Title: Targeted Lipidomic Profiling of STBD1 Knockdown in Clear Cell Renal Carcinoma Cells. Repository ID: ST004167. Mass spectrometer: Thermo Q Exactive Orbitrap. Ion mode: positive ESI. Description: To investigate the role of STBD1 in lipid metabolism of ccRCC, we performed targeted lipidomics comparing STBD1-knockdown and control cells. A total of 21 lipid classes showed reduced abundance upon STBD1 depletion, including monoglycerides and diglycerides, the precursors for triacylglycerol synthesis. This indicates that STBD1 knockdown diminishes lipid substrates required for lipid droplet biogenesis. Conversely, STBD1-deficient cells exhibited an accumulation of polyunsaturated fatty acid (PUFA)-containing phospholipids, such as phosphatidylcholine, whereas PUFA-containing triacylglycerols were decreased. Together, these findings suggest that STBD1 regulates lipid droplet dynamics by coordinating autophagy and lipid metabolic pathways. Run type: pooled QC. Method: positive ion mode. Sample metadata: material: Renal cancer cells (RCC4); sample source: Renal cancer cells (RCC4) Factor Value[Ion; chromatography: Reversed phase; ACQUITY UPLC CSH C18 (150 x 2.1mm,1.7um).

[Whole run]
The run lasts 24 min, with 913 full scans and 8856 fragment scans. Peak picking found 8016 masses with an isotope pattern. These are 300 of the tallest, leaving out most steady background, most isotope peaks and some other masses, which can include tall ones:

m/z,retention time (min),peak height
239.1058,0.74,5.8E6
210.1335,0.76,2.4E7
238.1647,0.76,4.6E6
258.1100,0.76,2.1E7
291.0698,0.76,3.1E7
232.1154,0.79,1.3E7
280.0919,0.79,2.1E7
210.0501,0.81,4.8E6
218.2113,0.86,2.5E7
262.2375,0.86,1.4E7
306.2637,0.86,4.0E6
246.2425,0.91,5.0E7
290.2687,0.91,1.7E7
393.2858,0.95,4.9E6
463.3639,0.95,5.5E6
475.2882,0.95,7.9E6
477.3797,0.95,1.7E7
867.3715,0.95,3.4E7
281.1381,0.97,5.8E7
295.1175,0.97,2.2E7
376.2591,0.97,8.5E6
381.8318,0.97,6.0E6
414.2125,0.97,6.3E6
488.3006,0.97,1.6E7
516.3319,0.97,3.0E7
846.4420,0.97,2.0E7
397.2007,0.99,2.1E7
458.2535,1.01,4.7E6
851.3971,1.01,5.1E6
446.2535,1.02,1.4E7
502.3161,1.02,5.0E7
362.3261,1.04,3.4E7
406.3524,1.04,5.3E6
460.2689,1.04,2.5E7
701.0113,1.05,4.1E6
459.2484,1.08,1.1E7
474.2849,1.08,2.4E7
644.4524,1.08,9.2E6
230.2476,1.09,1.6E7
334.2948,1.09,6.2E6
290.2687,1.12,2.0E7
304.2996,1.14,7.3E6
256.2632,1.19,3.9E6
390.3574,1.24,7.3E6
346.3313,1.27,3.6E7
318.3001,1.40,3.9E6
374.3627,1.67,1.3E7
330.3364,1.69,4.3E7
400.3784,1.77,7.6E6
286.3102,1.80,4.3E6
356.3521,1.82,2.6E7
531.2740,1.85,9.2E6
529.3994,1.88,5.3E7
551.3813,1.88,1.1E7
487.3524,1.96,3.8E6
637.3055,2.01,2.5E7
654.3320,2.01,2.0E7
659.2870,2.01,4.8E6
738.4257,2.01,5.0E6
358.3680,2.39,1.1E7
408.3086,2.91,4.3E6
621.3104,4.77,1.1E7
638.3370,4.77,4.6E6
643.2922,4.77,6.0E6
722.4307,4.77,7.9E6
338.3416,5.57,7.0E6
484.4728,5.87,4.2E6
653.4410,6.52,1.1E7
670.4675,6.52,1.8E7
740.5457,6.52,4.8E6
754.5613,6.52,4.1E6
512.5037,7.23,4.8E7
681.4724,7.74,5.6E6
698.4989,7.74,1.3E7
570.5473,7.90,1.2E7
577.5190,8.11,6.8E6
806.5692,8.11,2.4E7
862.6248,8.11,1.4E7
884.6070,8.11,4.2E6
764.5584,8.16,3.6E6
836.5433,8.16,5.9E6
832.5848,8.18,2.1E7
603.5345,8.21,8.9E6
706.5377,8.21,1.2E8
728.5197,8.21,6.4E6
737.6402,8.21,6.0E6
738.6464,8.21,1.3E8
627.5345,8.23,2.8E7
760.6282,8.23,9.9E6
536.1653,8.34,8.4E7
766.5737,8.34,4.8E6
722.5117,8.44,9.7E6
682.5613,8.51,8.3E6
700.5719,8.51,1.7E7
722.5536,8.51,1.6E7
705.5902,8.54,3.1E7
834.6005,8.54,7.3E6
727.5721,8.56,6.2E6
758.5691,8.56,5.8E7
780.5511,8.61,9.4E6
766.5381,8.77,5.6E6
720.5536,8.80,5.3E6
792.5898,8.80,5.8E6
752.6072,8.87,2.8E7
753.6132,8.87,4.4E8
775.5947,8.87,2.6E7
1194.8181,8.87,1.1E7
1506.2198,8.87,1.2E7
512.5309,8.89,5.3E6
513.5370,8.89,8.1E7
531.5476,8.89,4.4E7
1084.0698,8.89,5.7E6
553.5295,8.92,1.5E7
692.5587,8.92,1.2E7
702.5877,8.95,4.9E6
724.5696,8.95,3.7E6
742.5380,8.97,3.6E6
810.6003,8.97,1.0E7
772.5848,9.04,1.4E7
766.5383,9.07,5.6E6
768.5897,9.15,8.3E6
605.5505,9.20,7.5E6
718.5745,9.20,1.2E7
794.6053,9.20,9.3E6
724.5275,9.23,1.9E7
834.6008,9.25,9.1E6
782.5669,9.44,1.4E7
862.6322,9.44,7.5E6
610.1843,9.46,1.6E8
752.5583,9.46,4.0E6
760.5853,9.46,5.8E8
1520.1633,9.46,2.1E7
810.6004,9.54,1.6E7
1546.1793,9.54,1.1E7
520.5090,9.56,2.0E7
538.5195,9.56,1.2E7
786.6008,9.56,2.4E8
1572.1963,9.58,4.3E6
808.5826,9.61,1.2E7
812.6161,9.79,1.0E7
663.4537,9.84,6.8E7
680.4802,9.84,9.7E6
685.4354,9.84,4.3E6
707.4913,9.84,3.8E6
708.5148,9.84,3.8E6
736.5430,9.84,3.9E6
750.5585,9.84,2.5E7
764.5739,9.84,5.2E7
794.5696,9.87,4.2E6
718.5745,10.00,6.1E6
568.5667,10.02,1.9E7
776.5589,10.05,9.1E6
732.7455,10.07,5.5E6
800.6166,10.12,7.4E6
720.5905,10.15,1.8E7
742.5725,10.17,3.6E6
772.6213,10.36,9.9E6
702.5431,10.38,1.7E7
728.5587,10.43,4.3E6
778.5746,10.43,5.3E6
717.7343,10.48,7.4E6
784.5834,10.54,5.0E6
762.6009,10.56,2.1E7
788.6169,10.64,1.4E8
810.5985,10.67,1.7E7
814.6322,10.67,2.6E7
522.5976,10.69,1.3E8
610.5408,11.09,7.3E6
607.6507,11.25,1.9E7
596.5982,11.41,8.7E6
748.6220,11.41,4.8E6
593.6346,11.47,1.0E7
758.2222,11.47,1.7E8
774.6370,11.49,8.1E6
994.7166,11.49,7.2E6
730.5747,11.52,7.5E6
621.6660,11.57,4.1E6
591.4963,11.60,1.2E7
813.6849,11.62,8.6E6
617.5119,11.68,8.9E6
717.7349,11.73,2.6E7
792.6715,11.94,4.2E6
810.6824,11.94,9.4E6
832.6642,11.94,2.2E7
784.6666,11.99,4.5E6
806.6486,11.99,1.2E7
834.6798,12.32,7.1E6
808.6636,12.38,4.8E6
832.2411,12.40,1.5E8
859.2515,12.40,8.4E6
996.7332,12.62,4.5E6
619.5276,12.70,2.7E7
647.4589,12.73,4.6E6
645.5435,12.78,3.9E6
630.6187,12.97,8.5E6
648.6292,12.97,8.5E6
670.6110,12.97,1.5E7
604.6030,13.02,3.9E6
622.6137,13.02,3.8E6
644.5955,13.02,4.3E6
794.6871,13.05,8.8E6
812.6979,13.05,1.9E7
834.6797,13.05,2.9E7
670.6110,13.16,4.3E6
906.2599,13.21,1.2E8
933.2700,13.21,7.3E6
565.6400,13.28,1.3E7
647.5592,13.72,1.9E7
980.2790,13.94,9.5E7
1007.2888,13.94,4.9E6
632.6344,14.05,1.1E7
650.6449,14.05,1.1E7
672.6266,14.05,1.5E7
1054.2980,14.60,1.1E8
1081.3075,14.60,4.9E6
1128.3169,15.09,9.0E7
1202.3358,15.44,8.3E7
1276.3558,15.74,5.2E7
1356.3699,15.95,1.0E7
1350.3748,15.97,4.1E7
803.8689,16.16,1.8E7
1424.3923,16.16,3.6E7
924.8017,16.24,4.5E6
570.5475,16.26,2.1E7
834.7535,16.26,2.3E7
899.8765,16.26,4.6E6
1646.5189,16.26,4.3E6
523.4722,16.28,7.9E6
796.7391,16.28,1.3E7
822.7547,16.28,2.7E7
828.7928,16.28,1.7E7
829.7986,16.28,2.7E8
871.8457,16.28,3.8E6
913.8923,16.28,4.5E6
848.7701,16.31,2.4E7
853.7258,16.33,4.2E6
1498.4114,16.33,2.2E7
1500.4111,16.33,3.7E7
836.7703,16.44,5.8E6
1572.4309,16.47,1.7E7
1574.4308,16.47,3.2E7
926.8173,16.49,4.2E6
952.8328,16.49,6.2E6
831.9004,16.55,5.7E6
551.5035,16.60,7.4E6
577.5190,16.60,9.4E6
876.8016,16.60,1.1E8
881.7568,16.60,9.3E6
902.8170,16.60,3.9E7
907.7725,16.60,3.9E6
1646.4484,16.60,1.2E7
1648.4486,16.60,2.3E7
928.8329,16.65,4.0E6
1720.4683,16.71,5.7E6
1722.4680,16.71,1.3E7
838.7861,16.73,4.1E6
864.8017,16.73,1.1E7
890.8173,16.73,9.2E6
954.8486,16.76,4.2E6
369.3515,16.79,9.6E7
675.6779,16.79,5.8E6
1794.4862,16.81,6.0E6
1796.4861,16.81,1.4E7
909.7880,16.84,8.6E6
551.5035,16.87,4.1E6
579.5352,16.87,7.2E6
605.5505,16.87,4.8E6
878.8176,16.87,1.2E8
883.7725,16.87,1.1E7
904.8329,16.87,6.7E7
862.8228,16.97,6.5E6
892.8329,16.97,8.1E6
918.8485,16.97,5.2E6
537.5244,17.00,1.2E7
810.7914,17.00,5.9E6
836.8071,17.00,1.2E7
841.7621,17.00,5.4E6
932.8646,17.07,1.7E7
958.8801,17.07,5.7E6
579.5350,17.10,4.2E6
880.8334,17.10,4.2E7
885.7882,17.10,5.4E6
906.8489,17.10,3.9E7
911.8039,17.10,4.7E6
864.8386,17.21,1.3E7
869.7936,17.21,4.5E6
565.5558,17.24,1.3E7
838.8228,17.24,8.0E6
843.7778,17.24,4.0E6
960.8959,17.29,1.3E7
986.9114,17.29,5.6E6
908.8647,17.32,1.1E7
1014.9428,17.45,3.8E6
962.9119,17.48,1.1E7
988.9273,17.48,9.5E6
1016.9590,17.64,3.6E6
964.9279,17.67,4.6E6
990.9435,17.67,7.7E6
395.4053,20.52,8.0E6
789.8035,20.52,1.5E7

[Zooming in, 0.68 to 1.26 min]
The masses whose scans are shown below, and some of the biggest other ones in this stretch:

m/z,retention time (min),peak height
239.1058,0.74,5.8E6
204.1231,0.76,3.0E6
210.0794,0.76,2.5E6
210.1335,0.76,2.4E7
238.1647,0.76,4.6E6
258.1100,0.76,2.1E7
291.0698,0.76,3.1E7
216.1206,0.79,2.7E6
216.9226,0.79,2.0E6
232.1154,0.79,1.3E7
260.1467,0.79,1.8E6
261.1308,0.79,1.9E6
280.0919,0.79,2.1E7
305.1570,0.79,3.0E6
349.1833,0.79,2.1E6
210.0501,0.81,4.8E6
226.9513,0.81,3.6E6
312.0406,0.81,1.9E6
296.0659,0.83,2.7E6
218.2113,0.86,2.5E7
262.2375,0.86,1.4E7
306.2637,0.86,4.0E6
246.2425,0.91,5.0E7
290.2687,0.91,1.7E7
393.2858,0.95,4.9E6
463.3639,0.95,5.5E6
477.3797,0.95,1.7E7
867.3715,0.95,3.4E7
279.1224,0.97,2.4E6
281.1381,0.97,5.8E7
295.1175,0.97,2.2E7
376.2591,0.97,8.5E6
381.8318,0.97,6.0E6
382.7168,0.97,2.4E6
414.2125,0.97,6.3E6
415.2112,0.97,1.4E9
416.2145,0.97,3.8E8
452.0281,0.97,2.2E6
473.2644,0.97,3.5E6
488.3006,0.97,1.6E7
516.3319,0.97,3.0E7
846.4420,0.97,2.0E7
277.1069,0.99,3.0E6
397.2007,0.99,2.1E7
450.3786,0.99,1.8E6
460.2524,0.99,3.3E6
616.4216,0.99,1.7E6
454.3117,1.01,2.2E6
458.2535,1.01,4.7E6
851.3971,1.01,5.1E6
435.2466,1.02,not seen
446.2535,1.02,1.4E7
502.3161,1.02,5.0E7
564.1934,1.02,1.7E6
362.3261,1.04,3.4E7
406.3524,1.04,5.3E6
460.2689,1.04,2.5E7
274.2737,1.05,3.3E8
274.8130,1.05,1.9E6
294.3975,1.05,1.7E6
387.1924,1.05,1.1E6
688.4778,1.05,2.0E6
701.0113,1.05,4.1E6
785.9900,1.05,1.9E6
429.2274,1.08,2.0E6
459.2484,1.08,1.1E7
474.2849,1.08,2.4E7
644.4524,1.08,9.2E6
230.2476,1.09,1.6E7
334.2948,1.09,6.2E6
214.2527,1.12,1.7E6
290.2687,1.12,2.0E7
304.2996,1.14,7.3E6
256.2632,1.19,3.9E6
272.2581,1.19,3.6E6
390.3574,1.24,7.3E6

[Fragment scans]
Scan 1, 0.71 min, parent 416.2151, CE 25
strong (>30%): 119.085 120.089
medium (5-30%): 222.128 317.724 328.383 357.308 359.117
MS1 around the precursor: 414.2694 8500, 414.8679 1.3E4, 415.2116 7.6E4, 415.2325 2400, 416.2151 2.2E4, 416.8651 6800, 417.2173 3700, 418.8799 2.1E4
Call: The ion is C24H31O6+. What was isolated is the M+1 isotope of that ion.

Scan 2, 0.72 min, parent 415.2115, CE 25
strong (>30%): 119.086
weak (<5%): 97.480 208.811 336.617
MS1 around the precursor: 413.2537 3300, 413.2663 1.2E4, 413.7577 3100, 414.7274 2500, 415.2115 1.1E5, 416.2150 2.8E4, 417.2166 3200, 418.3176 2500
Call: The ion is C24H31O6+. This scan alone may not settle the call. (p = 0.94).
Possible structures (probability): Schizandrin, COc1cc2c(c(OC)c1OC)-c1c(cc(OC)c(OC)c1OC)CC(C)(O)C(C)C2 as [M+H-H2O]+ 38%; Dimethyldibenzylidene sorbitol, Cc1ccc(C2OC3COC(c4ccc(C)c(C)c4)OC3C(C(O)CO)O2)cc1C as [M+H]+ 4%; none of these 58%
Peaks: 119.086 C9H11+

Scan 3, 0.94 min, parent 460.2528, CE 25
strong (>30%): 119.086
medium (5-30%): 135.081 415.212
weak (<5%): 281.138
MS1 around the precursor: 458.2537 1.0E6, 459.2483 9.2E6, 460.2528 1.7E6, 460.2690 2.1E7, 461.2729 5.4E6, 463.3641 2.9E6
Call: Low-mass fragments fit 135.081 C9H11O+, 119.086 C9H11+. Candidate ion formulas, none certain: C22H38NO9+ 0.14. The spectrum may be mixed.

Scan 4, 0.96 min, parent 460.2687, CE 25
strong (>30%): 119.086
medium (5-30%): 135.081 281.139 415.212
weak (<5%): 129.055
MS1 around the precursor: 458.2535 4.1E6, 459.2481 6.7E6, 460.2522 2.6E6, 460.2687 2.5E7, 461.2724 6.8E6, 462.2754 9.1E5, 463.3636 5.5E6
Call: Candidate ion formulas, none certain: C26H38NO6+ 0.51. Under C26H38NO6+: fragment formulas: 281.139 C15H21O5+, 135.081 C9H11O+, 119.086 C9H11+.

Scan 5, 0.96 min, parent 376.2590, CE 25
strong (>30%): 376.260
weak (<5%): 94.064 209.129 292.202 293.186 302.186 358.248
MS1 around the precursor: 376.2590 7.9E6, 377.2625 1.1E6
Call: The ion is C21H34N3O3+.

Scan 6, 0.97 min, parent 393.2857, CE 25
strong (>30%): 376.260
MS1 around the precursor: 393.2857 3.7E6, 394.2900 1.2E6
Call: The ion is C21H37N4O3+. Another ion of the same compound would help confirm this.

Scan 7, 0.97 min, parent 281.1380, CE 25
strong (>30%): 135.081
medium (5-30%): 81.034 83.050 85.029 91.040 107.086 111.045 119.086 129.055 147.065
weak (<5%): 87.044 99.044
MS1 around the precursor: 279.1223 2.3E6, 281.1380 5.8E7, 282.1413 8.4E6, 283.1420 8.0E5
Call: The ion is C15H21O5+. (p = 0.99).
Possible structures for C15H22O6 [M+H-H2O]+ (probability): Cc1ccc(C2OC(CO)C(O)C(C(O)CO)O2)cc1C 10%; Cc1ccc(C2OCC(O)C(C(O)C(O)CO)O2)cc1C 5%; none of these 85%
Peaks: 81.034 C5H5O+; 83.050 C5H7O+ (loss of C10H14O4); 85.029 C4H5O2+ (loss of C11H16O3); 91.040 C3H7O3+ (loss of C12H14O2); 99.044 C5H7O2+ (loss of C10H14O3); 107.086 C8H11+ (loss of C7H10O5); 111.045 C6H7O2+ (loss of C9H14O3); 119.086 C9H11+ (loss of C6H10O5); 129.055 C6H9O3+ (loss of C9H12O2); 135.081 C9H11O+ (loss of C6H10O4); 147.065 C6H11O4+ (loss of C9H10O)

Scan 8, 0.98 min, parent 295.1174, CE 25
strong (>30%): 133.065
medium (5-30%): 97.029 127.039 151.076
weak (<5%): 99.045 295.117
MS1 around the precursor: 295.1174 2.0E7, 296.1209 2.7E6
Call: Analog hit: 1-O-trans-cinnamoyl-beta-D-glucopyranose | O=C(C=Cc1ccccc1)OC1OC(CO)C(O)C(O)C1O | [M+H-H2O]+ | delta +2.0157 | +H2. That gives C15H19O6+. The link is tentative.
Peaks: 97.029 C5H5O2+ (loss of C10H14O4); 99.045 C5H7O2+ (loss of C10H12O4); 127.039 C6H7O3+ (loss of C9H12O3); 133.065 C9H9O+ (loss of C6H10O5); 151.076 C9H11O2+ (loss of C6H8O4); 295.117 precursor

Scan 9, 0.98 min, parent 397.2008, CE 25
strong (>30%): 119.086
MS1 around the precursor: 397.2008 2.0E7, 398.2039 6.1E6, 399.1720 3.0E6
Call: The ion is C24H29O5+. (p = 0.96).
Peaks: 119.086 C9H11+

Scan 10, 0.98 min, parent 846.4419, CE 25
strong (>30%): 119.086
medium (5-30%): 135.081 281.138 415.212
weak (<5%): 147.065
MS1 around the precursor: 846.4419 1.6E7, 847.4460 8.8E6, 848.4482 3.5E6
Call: This mass peaks at the same time as that of scan 2, and the two masses fit one molecule, C24H30O6, as [M+H]+ there and [2M+NH4]+ here. From this scan alone: Low-mass fragments fit 135.081 C9H11O+, 119.086 C9H11+.

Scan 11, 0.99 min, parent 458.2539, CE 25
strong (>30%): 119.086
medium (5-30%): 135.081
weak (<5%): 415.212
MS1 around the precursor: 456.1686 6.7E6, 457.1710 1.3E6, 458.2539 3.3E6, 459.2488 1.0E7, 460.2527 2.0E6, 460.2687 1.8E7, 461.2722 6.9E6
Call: Level 4: C26H36NO6+.
Peaks: 119.086 C9H11+; 135.081 C9H11O+

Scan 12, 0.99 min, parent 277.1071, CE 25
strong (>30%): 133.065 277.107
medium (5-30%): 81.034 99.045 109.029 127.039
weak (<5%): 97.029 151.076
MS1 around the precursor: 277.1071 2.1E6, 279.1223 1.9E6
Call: The ion is C15H17O5+. (p = 0.99).
Peaks: 81.034 C5H5O+ (loss of C10H12O4); 99.045 C5H7O2+ (loss of C10H10O3); 109.029 C6H5O2+ (loss of C9H12O3); 127.039 C6H7O3+ (loss of C9H10O2); 133.065 C9H9O+ (loss of C6H8O4); 277.107 precursor

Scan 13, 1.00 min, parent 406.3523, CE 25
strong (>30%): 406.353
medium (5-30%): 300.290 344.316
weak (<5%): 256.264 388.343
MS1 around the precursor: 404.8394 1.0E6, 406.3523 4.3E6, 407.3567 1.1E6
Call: The ion is C22H48NO5+.

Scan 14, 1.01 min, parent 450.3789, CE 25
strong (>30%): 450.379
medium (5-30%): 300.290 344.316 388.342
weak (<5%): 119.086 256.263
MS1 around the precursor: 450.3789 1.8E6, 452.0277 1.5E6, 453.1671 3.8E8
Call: Tentative composition C24H52NO6+. The call may need more than this one scan.

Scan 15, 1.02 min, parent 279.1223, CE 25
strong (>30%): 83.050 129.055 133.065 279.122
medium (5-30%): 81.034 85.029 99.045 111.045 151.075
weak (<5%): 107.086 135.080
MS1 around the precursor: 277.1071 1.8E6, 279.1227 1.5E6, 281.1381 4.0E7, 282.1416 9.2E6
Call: The ion is C15H19O5+. (p = 0.98).
Peaks: 81.034 C5H5O+ (loss of C10H14O4); 83.050 C5H7O+ (loss of C10H12O4); 85.029 C4H5O2+ (loss of C11H14O3); 99.045 C5H7O2+ (loss of C10H12O3); 107.086 C8H11+ (loss of C7H8O5); 111.045 C6H7O2+ (loss of C9H12O3); 129.055 C6H9O3+ (loss of C9H10O2); 133.065 C9H9O+ (loss of C6H10O4); 135.080 C9H11O+ (loss of C6H8O4); 151.075 C9H11O2+ (loss of C6H8O3); 279.122 precursor

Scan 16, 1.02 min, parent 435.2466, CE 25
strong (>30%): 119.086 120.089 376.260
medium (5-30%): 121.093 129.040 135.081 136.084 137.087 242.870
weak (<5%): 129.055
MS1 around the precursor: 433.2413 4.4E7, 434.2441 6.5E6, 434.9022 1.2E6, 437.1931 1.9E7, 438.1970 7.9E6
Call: Low-mass fragments fit 135.081 C9H11O+, 119.086 C9H11+.

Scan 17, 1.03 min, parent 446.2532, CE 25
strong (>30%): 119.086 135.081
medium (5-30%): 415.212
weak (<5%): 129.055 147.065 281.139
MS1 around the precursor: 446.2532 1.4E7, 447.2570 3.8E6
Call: C25H36NO6+; most likely C25H32O6 as [M+NH4]+. No structure assigned. (p = 0.90).
Possible structures for C25H32O6 [M+NH4]+ (probability): Cc1ccc(C2OC(C(O)CO)C3OC(c4ccc(C)c(C)c4)OC(C)C3O2)cc1C 13%; Cc1ccc(C2OC3COC(c4ccc(C(C)C)cc4)OC3C(C(O)CO)O2)cc1C 9%; Cc1ccc(C2OCC3OC(c4ccc(C(C)C)cc4)OC(C(O)CO)C3O2)cc1C 5%; none of these 73%
Peaks: 119.086 C9H11+; 129.055 C6H9O3+; 135.081 C9H11O+; 415.212 C24H31O6+ (loss of CH5N)

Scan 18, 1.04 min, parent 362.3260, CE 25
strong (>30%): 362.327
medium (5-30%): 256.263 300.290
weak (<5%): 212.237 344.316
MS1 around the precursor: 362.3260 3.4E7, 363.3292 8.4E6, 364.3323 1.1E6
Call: The ion is C20H44NO4+.

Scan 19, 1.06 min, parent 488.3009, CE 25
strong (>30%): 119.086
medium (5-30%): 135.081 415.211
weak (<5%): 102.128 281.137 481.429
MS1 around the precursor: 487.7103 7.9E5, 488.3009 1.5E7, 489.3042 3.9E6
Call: The ion is C28H42NO6+. (p = 0.96).
Peaks: 119.086 C9H11+; 135.081 C9H11O+

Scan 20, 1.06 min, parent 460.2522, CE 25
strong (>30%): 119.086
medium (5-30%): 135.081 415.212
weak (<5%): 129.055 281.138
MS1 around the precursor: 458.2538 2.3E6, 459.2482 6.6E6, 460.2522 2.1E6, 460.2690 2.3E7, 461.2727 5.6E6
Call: Low-mass fragments fit 135.081 C9H11O+, 119.086 C9H11+. Candidate ion formulas, none certain: C26H38NO4S+ 0.49; C20H39NNaO9+ 0.42. The spectrum may be mixed.

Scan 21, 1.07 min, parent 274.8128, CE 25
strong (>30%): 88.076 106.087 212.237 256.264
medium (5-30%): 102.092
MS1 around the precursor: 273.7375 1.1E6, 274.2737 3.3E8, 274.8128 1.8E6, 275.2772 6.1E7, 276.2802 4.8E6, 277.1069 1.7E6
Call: Unknown. The spectrum may be mixed.

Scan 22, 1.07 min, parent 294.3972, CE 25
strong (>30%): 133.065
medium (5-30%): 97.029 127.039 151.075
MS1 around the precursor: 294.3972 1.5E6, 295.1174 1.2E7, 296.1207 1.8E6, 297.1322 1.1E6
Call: Unassigned.

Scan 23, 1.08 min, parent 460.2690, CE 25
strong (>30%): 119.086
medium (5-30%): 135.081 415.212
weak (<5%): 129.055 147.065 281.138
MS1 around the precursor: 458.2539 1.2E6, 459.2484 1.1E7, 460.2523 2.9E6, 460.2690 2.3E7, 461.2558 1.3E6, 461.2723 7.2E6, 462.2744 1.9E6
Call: Low-mass fragments fit 135.081 C9H11O+, 119.086 C9H11+.

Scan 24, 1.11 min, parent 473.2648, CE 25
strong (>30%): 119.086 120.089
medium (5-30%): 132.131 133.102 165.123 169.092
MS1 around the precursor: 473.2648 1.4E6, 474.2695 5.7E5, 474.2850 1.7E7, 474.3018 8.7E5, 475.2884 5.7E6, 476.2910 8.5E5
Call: Tentative composition C22H43NaO7P+. Another ion of the same compound would help confirm this. (p = 0.76).
Peaks: 119.086 C9H11+; 133.102 C10H13+

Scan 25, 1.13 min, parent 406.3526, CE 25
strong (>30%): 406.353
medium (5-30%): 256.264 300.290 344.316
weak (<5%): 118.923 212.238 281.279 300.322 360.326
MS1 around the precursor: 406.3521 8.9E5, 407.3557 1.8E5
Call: The ion is C22H48NO5+.

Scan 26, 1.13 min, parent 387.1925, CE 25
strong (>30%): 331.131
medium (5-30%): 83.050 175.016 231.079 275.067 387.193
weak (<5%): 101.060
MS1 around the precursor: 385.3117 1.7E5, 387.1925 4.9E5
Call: Precursor loses C4H8 to 331.131. Low-mass fragments fit 83.050 C5H7O+. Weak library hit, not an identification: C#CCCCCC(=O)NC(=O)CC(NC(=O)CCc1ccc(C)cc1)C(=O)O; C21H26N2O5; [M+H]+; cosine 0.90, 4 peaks.

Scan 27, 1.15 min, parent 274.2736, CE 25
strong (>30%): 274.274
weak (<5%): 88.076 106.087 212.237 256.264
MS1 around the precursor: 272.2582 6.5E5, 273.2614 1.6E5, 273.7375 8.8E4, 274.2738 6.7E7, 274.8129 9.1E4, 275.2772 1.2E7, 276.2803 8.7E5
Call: C16H36NO2+; most likely C16H35NO2 as [M+H]+. No structure assigned. (p = 0.77).
Possible structures for C16H35NO2 [M+H]+ (probability): Lauryldiethanolamine, CCCCCCCCCCCCN(CCO)CCO 34%; none of these 66%
Peaks: 88.076 C4H10NO+ (loss of C12H26O); 106.087 C4H12NO2+ (loss of C12H24); 256.264 C16H34NO+ (loss of H2O); 274.274 precursor

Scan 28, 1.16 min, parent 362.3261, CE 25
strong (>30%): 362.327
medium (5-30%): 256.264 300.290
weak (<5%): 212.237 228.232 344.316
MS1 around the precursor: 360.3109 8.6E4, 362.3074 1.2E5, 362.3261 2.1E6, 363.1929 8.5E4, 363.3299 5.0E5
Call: C20H44NO4+; most likely C20H43NO4 as [M+H]+. No structure assigned.

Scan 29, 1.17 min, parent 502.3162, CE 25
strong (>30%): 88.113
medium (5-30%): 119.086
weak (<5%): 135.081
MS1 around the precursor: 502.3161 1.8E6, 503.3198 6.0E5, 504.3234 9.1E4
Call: Level 4: C29H44NO6+.
Peaks: 119.086 C9H11+

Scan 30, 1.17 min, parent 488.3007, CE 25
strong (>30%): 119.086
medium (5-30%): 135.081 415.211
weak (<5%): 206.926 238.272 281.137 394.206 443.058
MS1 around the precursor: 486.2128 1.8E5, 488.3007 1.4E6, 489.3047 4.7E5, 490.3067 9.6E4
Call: The ion is C28H42NO6+. (p = 0.96).
Peaks: 119.086 C9H11+; 135.081 C9H11O+

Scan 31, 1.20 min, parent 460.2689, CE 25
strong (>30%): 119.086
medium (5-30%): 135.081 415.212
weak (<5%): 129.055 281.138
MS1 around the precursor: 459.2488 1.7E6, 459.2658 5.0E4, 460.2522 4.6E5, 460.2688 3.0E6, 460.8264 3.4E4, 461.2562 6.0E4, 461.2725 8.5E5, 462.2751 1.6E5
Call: Candidate ion formulas, none certain: C26H38NO6+ 0.79. Under C26H38NO6+: fragment formulas: 415.212 C24H31O6+, 135.081 C9H11O+, 119.086 C9H11+.

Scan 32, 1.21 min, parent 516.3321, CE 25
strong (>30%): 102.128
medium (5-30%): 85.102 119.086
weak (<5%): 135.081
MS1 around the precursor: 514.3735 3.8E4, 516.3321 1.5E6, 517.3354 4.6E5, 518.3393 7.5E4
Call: Level 4: C30H46NO6+.
Peaks: 85.102 C6H13+; 102.128 C6H16N+; 119.086 C9H11+

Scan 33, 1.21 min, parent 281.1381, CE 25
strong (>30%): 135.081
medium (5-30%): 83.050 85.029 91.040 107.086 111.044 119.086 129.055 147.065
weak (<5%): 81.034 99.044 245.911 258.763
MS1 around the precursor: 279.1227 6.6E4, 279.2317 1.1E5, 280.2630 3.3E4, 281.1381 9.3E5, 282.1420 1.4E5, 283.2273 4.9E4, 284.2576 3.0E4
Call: The ion is C15H21O5+. (p = 0.99).
Possible structures for C15H22O6 [M+H-H2O]+ (probability): Cc1ccc(C2OC(CO)C(O)C(C(O)CO)O2)cc1C 9%; Cc1ccc(C2OCC(O)C(C(O)C(O)CO)O2)c(C)c1 5%; none of these 86%
Peaks: 81.034 C5H5O+; 83.050 C5H7O+ (loss of C10H14O4); 85.029 C4H5O2+ (loss of C11H16O3); 91.040 C3H7O3+ (loss of C12H14O2); 107.086 C8H11+ (loss of C7H10O5); 111.044 C6H7O2+ (loss of C9H14O3); 119.086 C9H11+ (loss of C6H10O5); 129.055 C6H9O3+ (loss of C9H12O2); 135.081 C9H11O+ (loss of C6H10O4); 147.065 C6H11O4+ (loss of C9H10O)

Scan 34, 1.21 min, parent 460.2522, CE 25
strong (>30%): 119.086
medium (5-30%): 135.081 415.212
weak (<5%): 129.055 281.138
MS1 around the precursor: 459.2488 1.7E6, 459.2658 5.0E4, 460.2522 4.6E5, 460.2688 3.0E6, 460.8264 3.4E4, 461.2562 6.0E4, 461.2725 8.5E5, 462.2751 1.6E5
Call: Low-mass fragments fit 135.081 C9H11O+, 119.086 C9H11+. Candidate ion formulas, none certain: C20H39NNaO9+ 0.49. The spectrum may be mixed.

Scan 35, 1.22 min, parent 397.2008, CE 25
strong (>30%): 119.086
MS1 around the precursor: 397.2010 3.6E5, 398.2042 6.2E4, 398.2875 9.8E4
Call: The ion is C24H29O5+. (p = 0.96).
Possible structures for C24H30O6 [M+H-H2O]+ (probability): Dimethyldibenzylidene sorbitol, Cc1ccc(C2OC3COC(c4ccc(C)c(C)c4)OC3C(C(O)CO)O2)cc1C 21%; Cc1ccc(C)c(C2OC3COC(c4cc(C)ccc4C)OC3C(C(O)CO)O2)c1 7%; none of these 72%
Peaks: 119.086 C9H11+

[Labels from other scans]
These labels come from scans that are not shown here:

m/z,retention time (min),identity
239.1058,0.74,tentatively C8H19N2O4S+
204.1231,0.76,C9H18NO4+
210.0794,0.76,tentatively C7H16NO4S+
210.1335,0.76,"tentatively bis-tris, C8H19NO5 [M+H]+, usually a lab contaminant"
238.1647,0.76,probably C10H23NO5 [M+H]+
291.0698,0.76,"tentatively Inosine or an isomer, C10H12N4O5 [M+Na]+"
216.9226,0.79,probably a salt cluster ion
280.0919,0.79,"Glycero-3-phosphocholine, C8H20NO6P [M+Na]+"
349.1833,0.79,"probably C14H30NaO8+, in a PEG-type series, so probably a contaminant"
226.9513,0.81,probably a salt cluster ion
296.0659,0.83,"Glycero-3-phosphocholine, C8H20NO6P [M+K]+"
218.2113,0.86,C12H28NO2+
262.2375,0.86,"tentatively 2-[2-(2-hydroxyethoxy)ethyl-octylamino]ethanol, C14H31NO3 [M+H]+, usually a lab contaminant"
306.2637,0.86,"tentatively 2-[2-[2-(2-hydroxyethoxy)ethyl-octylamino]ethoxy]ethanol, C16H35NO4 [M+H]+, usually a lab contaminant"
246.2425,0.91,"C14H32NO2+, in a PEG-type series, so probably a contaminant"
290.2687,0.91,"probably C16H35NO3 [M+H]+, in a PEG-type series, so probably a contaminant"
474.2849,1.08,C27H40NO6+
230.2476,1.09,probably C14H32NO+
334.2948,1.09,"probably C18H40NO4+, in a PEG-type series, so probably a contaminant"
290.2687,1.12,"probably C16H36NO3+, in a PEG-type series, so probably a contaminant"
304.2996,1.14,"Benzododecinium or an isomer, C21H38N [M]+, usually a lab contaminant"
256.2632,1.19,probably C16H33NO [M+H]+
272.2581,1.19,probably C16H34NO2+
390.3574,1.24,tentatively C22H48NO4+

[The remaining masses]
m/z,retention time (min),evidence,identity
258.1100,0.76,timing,probably [M+H]+ of the molecule that gives 280.0919 (Glycero-3-phosphocholine)
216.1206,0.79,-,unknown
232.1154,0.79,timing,"probably [M+Na]+ of the molecule that gives 210.1335 (tentatively bis-tris), usually a lab contaminant"
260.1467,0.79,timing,probably [M+Na]+ of the molecule that gives 238.1647 (C10H23NO5)
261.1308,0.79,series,"likely a PEG-type polymer or detergent, in a series 44.026 Da apart in neutral mass"
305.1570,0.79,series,"likely a PEG-type polymer or detergent, in a series 44.026 Da apart in neutral mass"
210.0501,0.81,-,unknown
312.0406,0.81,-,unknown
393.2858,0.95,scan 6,probably C21H37N4O3+
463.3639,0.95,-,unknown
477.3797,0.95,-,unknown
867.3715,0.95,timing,probably [2M+K]+ of the molecule that gives 415.2112 (C24H30O6)
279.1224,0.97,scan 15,C15H19O5+
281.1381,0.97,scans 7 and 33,C15H21O5+
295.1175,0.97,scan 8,C15H19O6+
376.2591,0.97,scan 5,probably C21H34N3O3+
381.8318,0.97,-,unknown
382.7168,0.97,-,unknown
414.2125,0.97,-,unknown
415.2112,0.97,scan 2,"probably C24H31O6+, which with 846.4420 and 867.3715 fits [M+H]+ of C24H30O6"
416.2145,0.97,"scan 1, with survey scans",probably an isotope peak of 415.2112
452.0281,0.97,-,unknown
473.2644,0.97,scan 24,tentatively C22H43NaO7P+
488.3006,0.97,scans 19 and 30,C28H42NO6+
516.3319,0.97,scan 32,C30H46NO6+
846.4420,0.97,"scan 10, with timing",probably [2M+NH4]+ of the molecule that gives 415.2112 (C24H30O6)
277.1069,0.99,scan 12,C15H17O5+
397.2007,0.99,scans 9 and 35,C24H29O5+
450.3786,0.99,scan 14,tentatively C24H52NO6+
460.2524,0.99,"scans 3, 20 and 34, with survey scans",probably an isotope peak of 458.2535
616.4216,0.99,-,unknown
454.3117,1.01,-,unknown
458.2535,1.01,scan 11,C26H36NO6+
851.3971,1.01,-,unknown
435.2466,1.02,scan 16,unknown
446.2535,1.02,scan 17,probably C25H32O6 [M+NH4]+
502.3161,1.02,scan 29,C29H44NO6+
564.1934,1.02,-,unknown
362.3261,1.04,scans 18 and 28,probably C20H43NO4 [M+H]+
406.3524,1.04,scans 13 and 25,probably C22H48NO5+
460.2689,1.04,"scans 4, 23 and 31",unknown
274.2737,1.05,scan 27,probably C16H35NO2 [M+H]+
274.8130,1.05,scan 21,unknown
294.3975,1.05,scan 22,unknown
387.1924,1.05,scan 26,unknown
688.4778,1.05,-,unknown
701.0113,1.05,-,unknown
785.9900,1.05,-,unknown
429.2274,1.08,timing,probably [M+H]+ of the molecule that gives 446.2535 (C25H32O6)
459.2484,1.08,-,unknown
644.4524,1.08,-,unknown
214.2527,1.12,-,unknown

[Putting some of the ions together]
- At 0.76 min, 2 masses probably come from one molecule, tentatively bis-tris (C8H19NO5), usually a lab contaminant: 210.1335 [M+H]+ and 232.1154 [M+Na]+.
- At 0.76 min, 2 masses probably come from one molecule, C10H23NO5: 238.1647 [M+H]+ and 260.1467 [M+Na]+.
- At 0.79 min, 2 masses probably come from one molecule, Glycero-3-phosphocholine (C8H20NO6P): 280.0919 [M+Na]+ and 258.1100 [M+H]+.
- At 0.97 min, 3 masses probably come from one molecule, C24H30O6: 415.2112 [M+H]+, 846.4420 [2M+NH4]+ and 867.3715 [2M+K]+.
- At 1.02 min, 2 masses probably come from one molecule, C25H32O6: 446.2535 [M+NH4]+ and 429.2274 [M+H]+.